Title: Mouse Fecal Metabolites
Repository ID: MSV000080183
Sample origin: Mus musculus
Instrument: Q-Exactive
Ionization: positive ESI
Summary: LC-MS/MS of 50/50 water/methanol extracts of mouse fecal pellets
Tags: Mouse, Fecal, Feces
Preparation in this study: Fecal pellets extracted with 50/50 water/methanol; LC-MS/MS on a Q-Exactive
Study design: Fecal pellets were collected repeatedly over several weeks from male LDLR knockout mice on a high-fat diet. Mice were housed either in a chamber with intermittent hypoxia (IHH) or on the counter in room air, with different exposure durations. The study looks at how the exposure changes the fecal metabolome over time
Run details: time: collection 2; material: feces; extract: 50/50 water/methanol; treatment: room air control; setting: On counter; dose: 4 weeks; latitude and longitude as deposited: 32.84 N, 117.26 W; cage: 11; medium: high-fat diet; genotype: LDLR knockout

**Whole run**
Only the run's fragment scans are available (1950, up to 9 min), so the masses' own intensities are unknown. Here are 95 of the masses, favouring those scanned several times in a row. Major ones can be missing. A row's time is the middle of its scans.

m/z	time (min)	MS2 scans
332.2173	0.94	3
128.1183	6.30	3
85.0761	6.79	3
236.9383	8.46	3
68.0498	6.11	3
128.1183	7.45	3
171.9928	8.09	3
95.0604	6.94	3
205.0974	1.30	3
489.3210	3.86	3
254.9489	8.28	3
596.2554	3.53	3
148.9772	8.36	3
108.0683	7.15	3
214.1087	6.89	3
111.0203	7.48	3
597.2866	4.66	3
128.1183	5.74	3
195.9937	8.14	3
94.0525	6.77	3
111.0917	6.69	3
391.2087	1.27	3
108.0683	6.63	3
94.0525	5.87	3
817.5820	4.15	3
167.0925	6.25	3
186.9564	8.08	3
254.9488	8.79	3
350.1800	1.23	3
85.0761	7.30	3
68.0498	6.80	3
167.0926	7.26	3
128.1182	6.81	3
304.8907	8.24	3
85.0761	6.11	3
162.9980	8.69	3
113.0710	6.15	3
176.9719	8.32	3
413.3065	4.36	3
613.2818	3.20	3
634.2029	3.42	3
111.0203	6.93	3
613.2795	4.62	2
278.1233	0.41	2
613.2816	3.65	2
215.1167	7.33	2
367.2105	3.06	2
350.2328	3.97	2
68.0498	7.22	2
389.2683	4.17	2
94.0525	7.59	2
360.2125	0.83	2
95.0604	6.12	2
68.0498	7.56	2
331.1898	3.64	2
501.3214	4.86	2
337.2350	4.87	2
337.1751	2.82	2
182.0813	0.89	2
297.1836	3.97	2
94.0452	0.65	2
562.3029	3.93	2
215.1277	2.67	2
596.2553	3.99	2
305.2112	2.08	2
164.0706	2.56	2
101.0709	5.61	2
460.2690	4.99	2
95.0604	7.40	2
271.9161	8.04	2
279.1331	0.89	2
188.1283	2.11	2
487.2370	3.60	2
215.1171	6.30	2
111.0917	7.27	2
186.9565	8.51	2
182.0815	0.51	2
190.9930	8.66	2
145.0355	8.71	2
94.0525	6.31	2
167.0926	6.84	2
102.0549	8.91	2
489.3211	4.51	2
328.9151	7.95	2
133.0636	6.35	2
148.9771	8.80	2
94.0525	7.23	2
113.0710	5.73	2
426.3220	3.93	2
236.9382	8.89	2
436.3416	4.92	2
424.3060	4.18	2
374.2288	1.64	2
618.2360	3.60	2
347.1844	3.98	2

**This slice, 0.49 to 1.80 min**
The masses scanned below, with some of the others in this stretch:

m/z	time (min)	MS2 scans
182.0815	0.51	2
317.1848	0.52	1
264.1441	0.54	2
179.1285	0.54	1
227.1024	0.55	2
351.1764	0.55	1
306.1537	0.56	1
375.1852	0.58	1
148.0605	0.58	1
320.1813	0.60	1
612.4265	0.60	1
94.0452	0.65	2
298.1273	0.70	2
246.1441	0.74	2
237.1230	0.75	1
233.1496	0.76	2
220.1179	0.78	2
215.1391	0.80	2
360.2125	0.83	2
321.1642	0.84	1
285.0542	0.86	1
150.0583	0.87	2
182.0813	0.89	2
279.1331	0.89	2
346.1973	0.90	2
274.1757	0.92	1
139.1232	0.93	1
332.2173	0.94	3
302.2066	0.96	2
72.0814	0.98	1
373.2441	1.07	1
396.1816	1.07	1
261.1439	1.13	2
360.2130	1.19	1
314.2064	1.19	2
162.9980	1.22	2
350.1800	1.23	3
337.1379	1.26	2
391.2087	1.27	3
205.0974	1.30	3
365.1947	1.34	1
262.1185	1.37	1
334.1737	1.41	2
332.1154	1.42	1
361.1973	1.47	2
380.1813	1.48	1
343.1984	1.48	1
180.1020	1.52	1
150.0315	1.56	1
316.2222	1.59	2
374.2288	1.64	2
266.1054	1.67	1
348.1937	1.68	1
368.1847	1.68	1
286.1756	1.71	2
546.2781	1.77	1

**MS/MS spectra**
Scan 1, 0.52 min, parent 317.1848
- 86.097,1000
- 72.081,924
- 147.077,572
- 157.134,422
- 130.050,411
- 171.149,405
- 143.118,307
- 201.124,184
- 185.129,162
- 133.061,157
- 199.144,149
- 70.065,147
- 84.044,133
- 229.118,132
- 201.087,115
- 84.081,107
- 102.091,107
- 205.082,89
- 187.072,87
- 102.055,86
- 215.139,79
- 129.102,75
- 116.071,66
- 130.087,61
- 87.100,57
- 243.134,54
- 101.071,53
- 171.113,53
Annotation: Fragments with one fitting formula: 147.077 C5H11N2O3+, 130.087 C6H12NO2+, 130.050 C5H8NO3+, 116.071 C5H10NO2+, 102.055 C4H8NO2+, 101.071 C4H9N2O+, 86.097 C5H12N+, 84.081 C5H10N+, 84.044 C4H6NO+, 72.081 C4H10N+, 70.065 C4H8N+. Possible markers: 86.097 (leucine or isoleucine immonium). Ranked ion formulas (unconfirmed): C18H25N2O3+ 0.20.

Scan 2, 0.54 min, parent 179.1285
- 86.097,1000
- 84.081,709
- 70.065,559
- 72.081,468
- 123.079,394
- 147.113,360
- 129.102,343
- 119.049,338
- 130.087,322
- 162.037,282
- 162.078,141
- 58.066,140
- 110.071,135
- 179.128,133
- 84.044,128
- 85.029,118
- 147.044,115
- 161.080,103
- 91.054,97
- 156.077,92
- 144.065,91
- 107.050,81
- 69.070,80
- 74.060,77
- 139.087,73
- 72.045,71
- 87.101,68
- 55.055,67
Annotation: Best ion formula, uncertain: C9H15N4+. The call may need more than this one scan. Estimated probability 0.51.
Fragment ions:
- 55.055: C4H7+
- 58.066: C3H8N+
- 69.070: C5H9+
- 70.065: C4H8N+
- 72.081: C4H10N+
- 84.081: C5H10N+ (loss of C4H5N3)
- 86.097: C5H12N+ (loss of C4H3N3)
- 91.054: C7H7+ (loss of C2H8N4)
- 110.071: C5H8N3+ (loss of C4H7N)
- 123.079: C6H9N3+•
- 179.128: C9H15N4+ precursor

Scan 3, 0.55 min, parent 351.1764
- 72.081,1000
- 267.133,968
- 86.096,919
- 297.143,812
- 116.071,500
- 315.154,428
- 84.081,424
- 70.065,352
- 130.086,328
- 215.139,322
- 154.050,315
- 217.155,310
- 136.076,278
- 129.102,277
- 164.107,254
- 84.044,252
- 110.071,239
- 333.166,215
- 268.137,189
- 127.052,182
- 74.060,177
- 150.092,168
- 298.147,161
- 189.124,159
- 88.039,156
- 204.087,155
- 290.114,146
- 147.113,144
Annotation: Likely formula C14H26N2O8 ([M+H]+, ion C14H27N2O8+). This scan alone may not settle the call. Estimated probability 0.85.
Fragment ions:
- 70.065: C4H8N+
- 72.081: C4H10N+
- 74.060: C3H8NO+
- 84.044: C4H6NO+
- 84.081: C5H10N+
- 86.096: C5H12N+
- 88.039: C3H6NO2+
- 116.071: C5H10NO2+
- 129.102: C6H13N2O+
- 130.086: C6H12NO2+
- 136.076: C8H10NO+
- 147.113: C6H15N2O2+
- 150.092: C9H12NO+
- 154.050: C7H8NO3+
- 164.107: C10H14NO+
- 189.124: C8H17N2O3+
- 204.087: C8H14NO5+
- 215.139: C10H19N2O3+
- 217.155: C10H21N2O3+
- 267.133: C13H19N2O4+
- 297.143: C14H21N2O5+ (loss of 3 H2O)
- 315.154: C14H23N2O6+ (loss of 2 H2O)
- 333.166: C14H25N2O7+ (loss of H2O)

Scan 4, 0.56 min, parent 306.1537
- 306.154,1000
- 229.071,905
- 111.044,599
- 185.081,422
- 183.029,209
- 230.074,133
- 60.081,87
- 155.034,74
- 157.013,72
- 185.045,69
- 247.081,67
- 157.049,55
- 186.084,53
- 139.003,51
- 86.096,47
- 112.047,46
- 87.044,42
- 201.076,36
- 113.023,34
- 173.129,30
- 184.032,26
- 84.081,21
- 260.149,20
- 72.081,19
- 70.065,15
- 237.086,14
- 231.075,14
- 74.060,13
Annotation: Best ion formula, uncertain: C13H24NO7+. Estimated probability 0.81.
Fragment ions:
- 60.081: C3H10N+
- 86.096: C5H12N+
- 87.044: C4H7O2+
- 111.044: C6H7O2+
- 155.034: C7H7O4+
- 157.013: C6H5O5+
- 157.049: C7H9O4+
- 185.081: C9H13O4+
- 201.076: C9H13O5+
- 229.071: C10H13O6+
- 247.081: C10H15O7+ (loss of C3H9N)
- 306.154: C13H24NO7+ precursor

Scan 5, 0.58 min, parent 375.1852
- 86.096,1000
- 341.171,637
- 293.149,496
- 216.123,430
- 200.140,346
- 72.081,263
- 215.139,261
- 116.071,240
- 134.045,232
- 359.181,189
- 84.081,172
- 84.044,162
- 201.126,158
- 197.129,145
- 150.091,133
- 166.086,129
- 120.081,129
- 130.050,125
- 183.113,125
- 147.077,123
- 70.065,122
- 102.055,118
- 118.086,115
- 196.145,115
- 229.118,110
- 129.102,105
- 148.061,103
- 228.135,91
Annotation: Best ion formula, uncertain: C15H27N4O7+. Estimated probability 0.52.
Fragment ions:
- 70.065: C4H8N+
- 72.081: C4H10N+
- 84.044: C4H6NO+
- 84.081: C5H10N+
- 86.096: C5H12N+
- 102.055: C4H8NO2+
- 116.071: C5H10NO2+
- 118.086: C5H12NO2+
- 120.081: C8H10N+
- 129.102: C6H13N2O+
- 130.050: C5H8NO3+
- 134.045: C4H8NO4+
- 147.077: C5H11N2O3+
- 148.061: C5H10NO4+
- 150.091: C9H12NO+
- 166.086: C9H12NO2+
- 183.113: C9H15N2O2+
- 196.145: C10H18N3O+
- 197.129: C10H17N2O2+
- 200.140: C9H18N3O2+
- 215.139: C10H19N2O3+
- 216.123: C10H18NO4+
- 228.135: C10H18N3O3+
- 229.118: C10H17N2O4+

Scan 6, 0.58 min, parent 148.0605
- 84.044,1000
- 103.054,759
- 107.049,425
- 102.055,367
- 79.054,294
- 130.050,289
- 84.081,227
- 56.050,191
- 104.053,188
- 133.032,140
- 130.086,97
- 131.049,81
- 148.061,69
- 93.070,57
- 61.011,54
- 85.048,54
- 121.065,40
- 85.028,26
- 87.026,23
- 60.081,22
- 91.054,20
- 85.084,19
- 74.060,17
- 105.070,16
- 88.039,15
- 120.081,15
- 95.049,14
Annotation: C5H9NO4, seen as [M+H]+; assigned to glutamic acid, NC(CCC(=O)O)C(=O)O.

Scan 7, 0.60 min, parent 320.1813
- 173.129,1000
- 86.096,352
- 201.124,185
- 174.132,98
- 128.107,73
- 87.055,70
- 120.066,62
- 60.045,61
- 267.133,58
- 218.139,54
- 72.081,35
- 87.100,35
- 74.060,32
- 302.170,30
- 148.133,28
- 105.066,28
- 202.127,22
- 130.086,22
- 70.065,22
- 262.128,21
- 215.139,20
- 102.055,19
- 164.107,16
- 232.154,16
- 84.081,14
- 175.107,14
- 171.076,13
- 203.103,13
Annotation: Likely formula C13H25N3O6 ([M+H]+, ion C13H26N3O6+). Estimated probability 0.97. Likely class: Polypeptides.
Fragment ions:
- 60.045: C2H6NO+
- 86.096: C5H12N+
- 87.055: C3H7N2O+
- 120.066: C4H10NO3+
- 128.107: C7H14NO+
- 173.129: C8H17N2O2+
- 201.124: C9H17N2O3+
- 218.139: C10H20NO4+
- 267.133: C13H19N2O4+ (loss of 2 H2O + NH3)

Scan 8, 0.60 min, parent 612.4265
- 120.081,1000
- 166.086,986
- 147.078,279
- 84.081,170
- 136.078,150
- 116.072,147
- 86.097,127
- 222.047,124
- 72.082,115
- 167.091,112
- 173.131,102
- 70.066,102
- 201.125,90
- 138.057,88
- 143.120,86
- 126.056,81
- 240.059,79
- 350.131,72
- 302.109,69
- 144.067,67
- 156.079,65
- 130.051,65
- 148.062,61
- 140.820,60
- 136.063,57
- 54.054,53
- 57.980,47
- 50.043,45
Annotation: Fragments with one fitting formula: 130.051 C5H8NO3+, 120.081 C8H10N+, 116.072 C5H10NO2+, 86.097 C5H12N+, 84.081 C5H10N+, 72.082 C4H10N+, 70.066 C4H8N+. Possible markers: 120.081 (phenylalanine immonium), 84.081 (lysine or pipecolate immonium).

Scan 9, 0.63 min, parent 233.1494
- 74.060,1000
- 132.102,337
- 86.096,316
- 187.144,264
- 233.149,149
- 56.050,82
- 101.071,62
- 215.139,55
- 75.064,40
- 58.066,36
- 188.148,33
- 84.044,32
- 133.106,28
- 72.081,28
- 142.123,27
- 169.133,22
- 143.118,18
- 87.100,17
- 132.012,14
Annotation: Likely formula C10H20N2O4 ([M+H]+, ion C10H21N2O4+). Estimated probability 0.99. Likely class: Carboxylic acids and derivatives.
Fragment ions:
- 56.050: C3H6N+
- 74.060: C3H8NO+
- 86.096: C5H12N+
- 101.071: C4H9N2O+
- 132.102: C6H14NO2+
- 187.144: C9H19N2O2+ (loss of CH2O2)
- 215.139: C10H19N2O3+ (loss of H2O)
- 233.149: C10H21N2O4+ precursor

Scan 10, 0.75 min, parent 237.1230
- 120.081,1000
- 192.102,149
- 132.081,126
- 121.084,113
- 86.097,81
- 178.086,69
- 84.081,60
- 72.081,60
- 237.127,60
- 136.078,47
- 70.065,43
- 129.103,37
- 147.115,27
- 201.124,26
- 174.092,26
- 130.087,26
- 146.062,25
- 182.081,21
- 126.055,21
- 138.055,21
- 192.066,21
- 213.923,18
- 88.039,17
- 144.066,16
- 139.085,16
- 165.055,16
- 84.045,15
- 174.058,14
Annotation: Likely formula C12H16N2O3 ([M+H]+, ion C12H17N2O3+). Estimated probability 0.83.
Fragment ions:
- 70.065: C4H8N+
- 72.081: C4H10N+
- 84.081: C5H10N+
- 86.097: C5H12N+
- 120.081: C8H10N+
- 132.081: C9H10N+
- 178.086: C10H12NO2+ (loss of C2H5NO)
- 192.102: C11H14NO2+ (loss of CH3NO)

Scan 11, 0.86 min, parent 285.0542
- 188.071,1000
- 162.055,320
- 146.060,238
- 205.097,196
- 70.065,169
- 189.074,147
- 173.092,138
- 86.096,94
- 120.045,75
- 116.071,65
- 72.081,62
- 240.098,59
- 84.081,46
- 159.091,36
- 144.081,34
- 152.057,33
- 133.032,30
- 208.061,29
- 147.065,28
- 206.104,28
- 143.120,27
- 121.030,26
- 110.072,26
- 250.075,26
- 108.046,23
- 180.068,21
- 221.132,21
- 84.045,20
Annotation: [M+H]+ of C11H12N2O5S, probably 3-(1H-indol-3-yl)-2-(sulfoamino)propanoic acid, O=C(O)C(Cc1c[nH]c2ccccc12)NS(=O)(=O)O. Estimated probability 0.72.
Fragment ions:
- 70.065: C4H8N+
- 84.081: C5H10N+
- 116.071: C5H10NO2+
- 120.045: C7H6NO+
- 146.060: C9H8NO+
- 162.055: C9H8NO2+
- 188.071: C11H10NO2+ (piece *C(Cc1c[nH]c2ccccc12)C(=O)O)
- 205.097: C11H13N2O2+ (piece *NC(Cc1c[nH]c2ccccc12)C(=O)O)
Candidates for C11H12N2O5S [M+H]+, with the chance of each:
- 3-(1H-indol-3-yl)-2-(sulfoamino)propanoic acid, O=C(O)C(Cc1c[nH]c2ccccc12)NS(=O)(=O)O 0.72
- other 0.28

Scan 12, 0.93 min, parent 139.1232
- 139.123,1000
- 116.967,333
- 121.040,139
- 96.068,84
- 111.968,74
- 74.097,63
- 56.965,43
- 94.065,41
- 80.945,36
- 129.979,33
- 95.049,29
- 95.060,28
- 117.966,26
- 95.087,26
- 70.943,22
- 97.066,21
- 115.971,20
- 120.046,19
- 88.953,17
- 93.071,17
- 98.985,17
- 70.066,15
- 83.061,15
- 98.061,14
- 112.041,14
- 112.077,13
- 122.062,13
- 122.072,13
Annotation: Best ion formula, uncertain: C8H15N2+.

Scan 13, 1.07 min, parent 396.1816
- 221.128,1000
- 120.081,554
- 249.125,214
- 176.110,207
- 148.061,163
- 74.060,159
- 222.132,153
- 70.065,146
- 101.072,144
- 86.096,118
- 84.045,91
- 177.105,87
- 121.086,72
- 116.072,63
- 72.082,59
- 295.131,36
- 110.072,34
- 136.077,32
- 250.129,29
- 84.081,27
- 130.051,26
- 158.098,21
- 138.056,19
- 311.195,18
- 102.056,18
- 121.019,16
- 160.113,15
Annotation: Fragments with one fitting formula: 120.081 C8H10N+, 86.096 C5H12N+, 84.045 C4H6NO+, 74.060 C3H8NO+, 72.082 C4H10N+, 70.065 C4H8N+. Possible markers: 120.081 (phenylalanine immonium).

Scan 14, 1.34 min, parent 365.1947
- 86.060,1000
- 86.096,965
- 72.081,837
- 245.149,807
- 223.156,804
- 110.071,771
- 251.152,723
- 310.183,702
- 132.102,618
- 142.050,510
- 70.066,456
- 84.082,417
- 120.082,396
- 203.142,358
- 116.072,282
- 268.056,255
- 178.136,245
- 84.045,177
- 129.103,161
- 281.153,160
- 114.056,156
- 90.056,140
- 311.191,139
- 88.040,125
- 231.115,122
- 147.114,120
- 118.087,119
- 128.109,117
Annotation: Losses from the precursor: C6H10O5 to 203.142. Fragments with one fitting formula: 142.050 C6H8NO3+, 90.056 C3H8NO2+, 88.040 C3H6NO2+, 86.096 C5H12N+, 86.060 C4H8NO+, 84.082 C5H10N+, 84.045 C4H6NO+, 72.081 C4H10N+, 70.066 C4H8N+. Possible markers: 86.096 (leucine or isoleucine immonium), 84.082 (lysine or pipecolate immonium), 84.045 (glutamate or glutamine fragment).

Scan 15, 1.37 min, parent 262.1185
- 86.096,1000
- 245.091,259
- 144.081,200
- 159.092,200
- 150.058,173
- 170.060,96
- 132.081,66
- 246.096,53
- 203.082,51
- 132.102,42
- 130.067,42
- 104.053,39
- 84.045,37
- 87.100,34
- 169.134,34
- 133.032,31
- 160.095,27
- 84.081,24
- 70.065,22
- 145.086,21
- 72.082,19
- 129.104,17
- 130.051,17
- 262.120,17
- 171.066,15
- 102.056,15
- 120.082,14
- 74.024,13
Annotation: [M+H]+ of C13H15N3O3; probably Trp-gly, NC(Cc1c[nH]c2ccccc12)C(=O)NCC(=O)O or a near isomer. Estimated probability 0.76. Likely class: Carboxylic acids and derivatives.
Fragment ions:
- 86.096: C5H12N+
- 132.081: C9H10N+
- 144.081: C10H10N+
- 159.092: C10H11N2+
- 170.060: C11H8NO+ (loss of C2H8N2O2)
- 203.082: C11H11N2O2+ (loss of C2H5NO)
- 245.091: C13H13N2O3+ (loss of NH3)
- 262.120: C13H16N3O3+ precursor

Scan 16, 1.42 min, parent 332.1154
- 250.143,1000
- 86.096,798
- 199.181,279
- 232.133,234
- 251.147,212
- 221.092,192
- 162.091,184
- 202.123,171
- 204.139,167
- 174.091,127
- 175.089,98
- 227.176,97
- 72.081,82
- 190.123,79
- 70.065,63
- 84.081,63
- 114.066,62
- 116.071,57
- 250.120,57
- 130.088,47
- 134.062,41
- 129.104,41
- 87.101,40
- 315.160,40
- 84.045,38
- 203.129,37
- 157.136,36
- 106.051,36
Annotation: Fragments with one fitting formula: 116.071 C5H10NO2+, 86.096 C5H12N+, 84.081 C5H10N+, 72.081 C4H10N+, 70.065 C4H8N+. Possible markers: 86.096 (leucine or isoleucine immonium).

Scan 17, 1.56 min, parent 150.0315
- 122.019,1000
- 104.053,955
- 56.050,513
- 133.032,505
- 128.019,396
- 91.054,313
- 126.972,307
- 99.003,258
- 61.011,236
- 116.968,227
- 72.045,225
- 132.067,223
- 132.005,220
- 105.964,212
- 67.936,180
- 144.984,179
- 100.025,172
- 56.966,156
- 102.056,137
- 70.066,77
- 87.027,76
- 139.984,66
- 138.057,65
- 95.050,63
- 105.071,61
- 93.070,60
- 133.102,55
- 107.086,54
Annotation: Fragments with one fitting formula: 102.056 C4H8NO2+, 72.045 C3H6NO+, 70.066 C4H8N+, 56.050 C3H6N+.

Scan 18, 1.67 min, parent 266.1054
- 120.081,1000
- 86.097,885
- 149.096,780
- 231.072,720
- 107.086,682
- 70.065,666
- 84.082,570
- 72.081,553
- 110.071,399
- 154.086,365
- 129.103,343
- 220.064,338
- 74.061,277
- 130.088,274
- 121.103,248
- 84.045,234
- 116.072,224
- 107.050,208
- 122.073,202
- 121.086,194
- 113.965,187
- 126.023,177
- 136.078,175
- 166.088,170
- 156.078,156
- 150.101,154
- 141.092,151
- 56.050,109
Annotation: Losses from the precursor: C2H6O to 220.064. Ranked ion formulas (unconfirmed): C13H17ClN3O+ 0.57; C12H17N3O2P+ 0.11. The first would be C13H16ClN3O as [M+H]+. If C13H17ClN3O+: peaks explained: 220.064 C11H11ClN3+, 149.096 C10H13O+, 129.103 C6H13N2O+, 122.073 C5H13ClN+, 120.081 C8H10N+, 110.071 C5H8N3+, 107.086 C8H11+, 107.050 C7H7O+, 86.097 C5H12N+, 84.082 C5H10N+, 84.045 C4H6NO+, 74.061 C3H8NO+, 72.081 C4H10N+, 70.065 C4H8N+, 56.050 C3H6N+.

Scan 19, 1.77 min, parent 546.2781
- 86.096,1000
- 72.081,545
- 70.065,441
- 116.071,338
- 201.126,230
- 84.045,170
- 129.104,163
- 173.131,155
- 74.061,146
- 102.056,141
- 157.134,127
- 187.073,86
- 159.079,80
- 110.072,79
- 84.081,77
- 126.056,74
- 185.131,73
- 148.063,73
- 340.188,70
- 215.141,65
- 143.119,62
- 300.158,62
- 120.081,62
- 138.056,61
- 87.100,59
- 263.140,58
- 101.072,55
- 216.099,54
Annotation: Likely formula C23H39N5O10 ([M+H]+, ion C23H40N5O10+). Estimated probability 0.87. Likely class: Carboxylic acids and derivatives. This scan alone may not settle the call.
Fragment ions:
- 70.065: C4H8N+
- 72.081: C4H10N+
- 74.061: C3H8NO+
- 84.045: C4H6NO+
- 84.081: C5H10N+
- 86.096: C5H12N+
- 110.072: C5H8N3+
- 116.071: C5H10NO2+
- 120.081: C8H10N+
- 148.063: C6H6N5+
- 157.134: C8H17N2O+
- 201.126: C12H15N3+•
- 263.140: C14H19N2O3+
Candidates for C23H39N5O10 [M+H]+, with the chance of each:
- CCC(C)C(NC(=O)C(CCC(=O)O)NC(=O)CN)C(=O)NC(C(=O)NC(CCC(=O)O)C(=O)O)C(C)C (in silico) 0.10
- other 0.90

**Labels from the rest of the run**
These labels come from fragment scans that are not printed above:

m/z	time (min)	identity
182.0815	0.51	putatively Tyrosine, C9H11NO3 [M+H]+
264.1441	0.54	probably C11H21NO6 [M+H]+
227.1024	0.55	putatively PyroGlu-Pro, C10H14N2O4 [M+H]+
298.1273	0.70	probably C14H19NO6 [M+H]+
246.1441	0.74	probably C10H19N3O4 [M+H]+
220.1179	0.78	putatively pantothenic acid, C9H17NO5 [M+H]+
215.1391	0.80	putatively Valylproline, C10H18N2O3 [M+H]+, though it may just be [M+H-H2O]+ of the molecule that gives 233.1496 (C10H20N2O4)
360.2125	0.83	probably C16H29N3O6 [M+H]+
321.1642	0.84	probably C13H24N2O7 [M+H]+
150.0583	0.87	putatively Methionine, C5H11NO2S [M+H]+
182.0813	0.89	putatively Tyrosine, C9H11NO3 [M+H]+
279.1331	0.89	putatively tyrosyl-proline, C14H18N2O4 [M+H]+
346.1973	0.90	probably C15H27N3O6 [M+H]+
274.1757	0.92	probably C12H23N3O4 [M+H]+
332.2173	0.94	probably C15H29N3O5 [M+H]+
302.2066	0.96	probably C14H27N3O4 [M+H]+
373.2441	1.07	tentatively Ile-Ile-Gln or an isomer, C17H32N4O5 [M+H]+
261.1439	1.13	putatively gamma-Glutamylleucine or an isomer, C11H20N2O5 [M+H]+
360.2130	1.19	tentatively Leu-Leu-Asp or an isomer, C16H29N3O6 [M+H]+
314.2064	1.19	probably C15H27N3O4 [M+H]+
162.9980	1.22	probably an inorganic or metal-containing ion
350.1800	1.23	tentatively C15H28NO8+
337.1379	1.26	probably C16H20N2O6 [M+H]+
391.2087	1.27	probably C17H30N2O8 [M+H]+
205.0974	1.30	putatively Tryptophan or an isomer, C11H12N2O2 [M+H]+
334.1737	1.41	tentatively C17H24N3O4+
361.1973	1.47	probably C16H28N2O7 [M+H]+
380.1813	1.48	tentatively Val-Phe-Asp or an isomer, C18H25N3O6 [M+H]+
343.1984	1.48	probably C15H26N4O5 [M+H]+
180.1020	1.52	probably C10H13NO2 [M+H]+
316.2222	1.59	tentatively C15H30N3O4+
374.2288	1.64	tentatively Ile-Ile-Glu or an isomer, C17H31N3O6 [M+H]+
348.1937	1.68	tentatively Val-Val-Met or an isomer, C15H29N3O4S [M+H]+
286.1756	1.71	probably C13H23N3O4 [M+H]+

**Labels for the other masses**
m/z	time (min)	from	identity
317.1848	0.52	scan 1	unknown
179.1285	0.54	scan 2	tentatively C9H15N4+
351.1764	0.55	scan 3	probably C14H26N2O8 [M+H]+
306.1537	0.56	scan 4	tentatively C13H24NO7+
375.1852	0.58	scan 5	tentatively C15H27N4O7+
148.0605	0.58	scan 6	likely glutamic acid, C5H9NO4 [M+H]+
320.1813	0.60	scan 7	probably C13H25N3O6 [M+H]+
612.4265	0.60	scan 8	unknown
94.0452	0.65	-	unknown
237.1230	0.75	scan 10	probably C12H16N2O3 [M+H]+
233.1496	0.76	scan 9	probably C10H20N2O4 [M+H]+
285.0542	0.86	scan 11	likely 3-(1H-indol-3-yl)-2-(sulfoamino)propanoic acid, C11H12N2O5S [M+H]+
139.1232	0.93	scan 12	tentatively C8H15N2+
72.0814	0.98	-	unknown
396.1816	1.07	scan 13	unknown
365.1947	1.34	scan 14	unknown
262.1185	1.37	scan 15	likely Trp-gly or an isomer, C13H15N3O3 [M+H]+
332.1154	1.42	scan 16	unknown
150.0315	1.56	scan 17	unknown
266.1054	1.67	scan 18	unknown
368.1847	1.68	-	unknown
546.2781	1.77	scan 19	probably C23H39N5O10 [M+H]+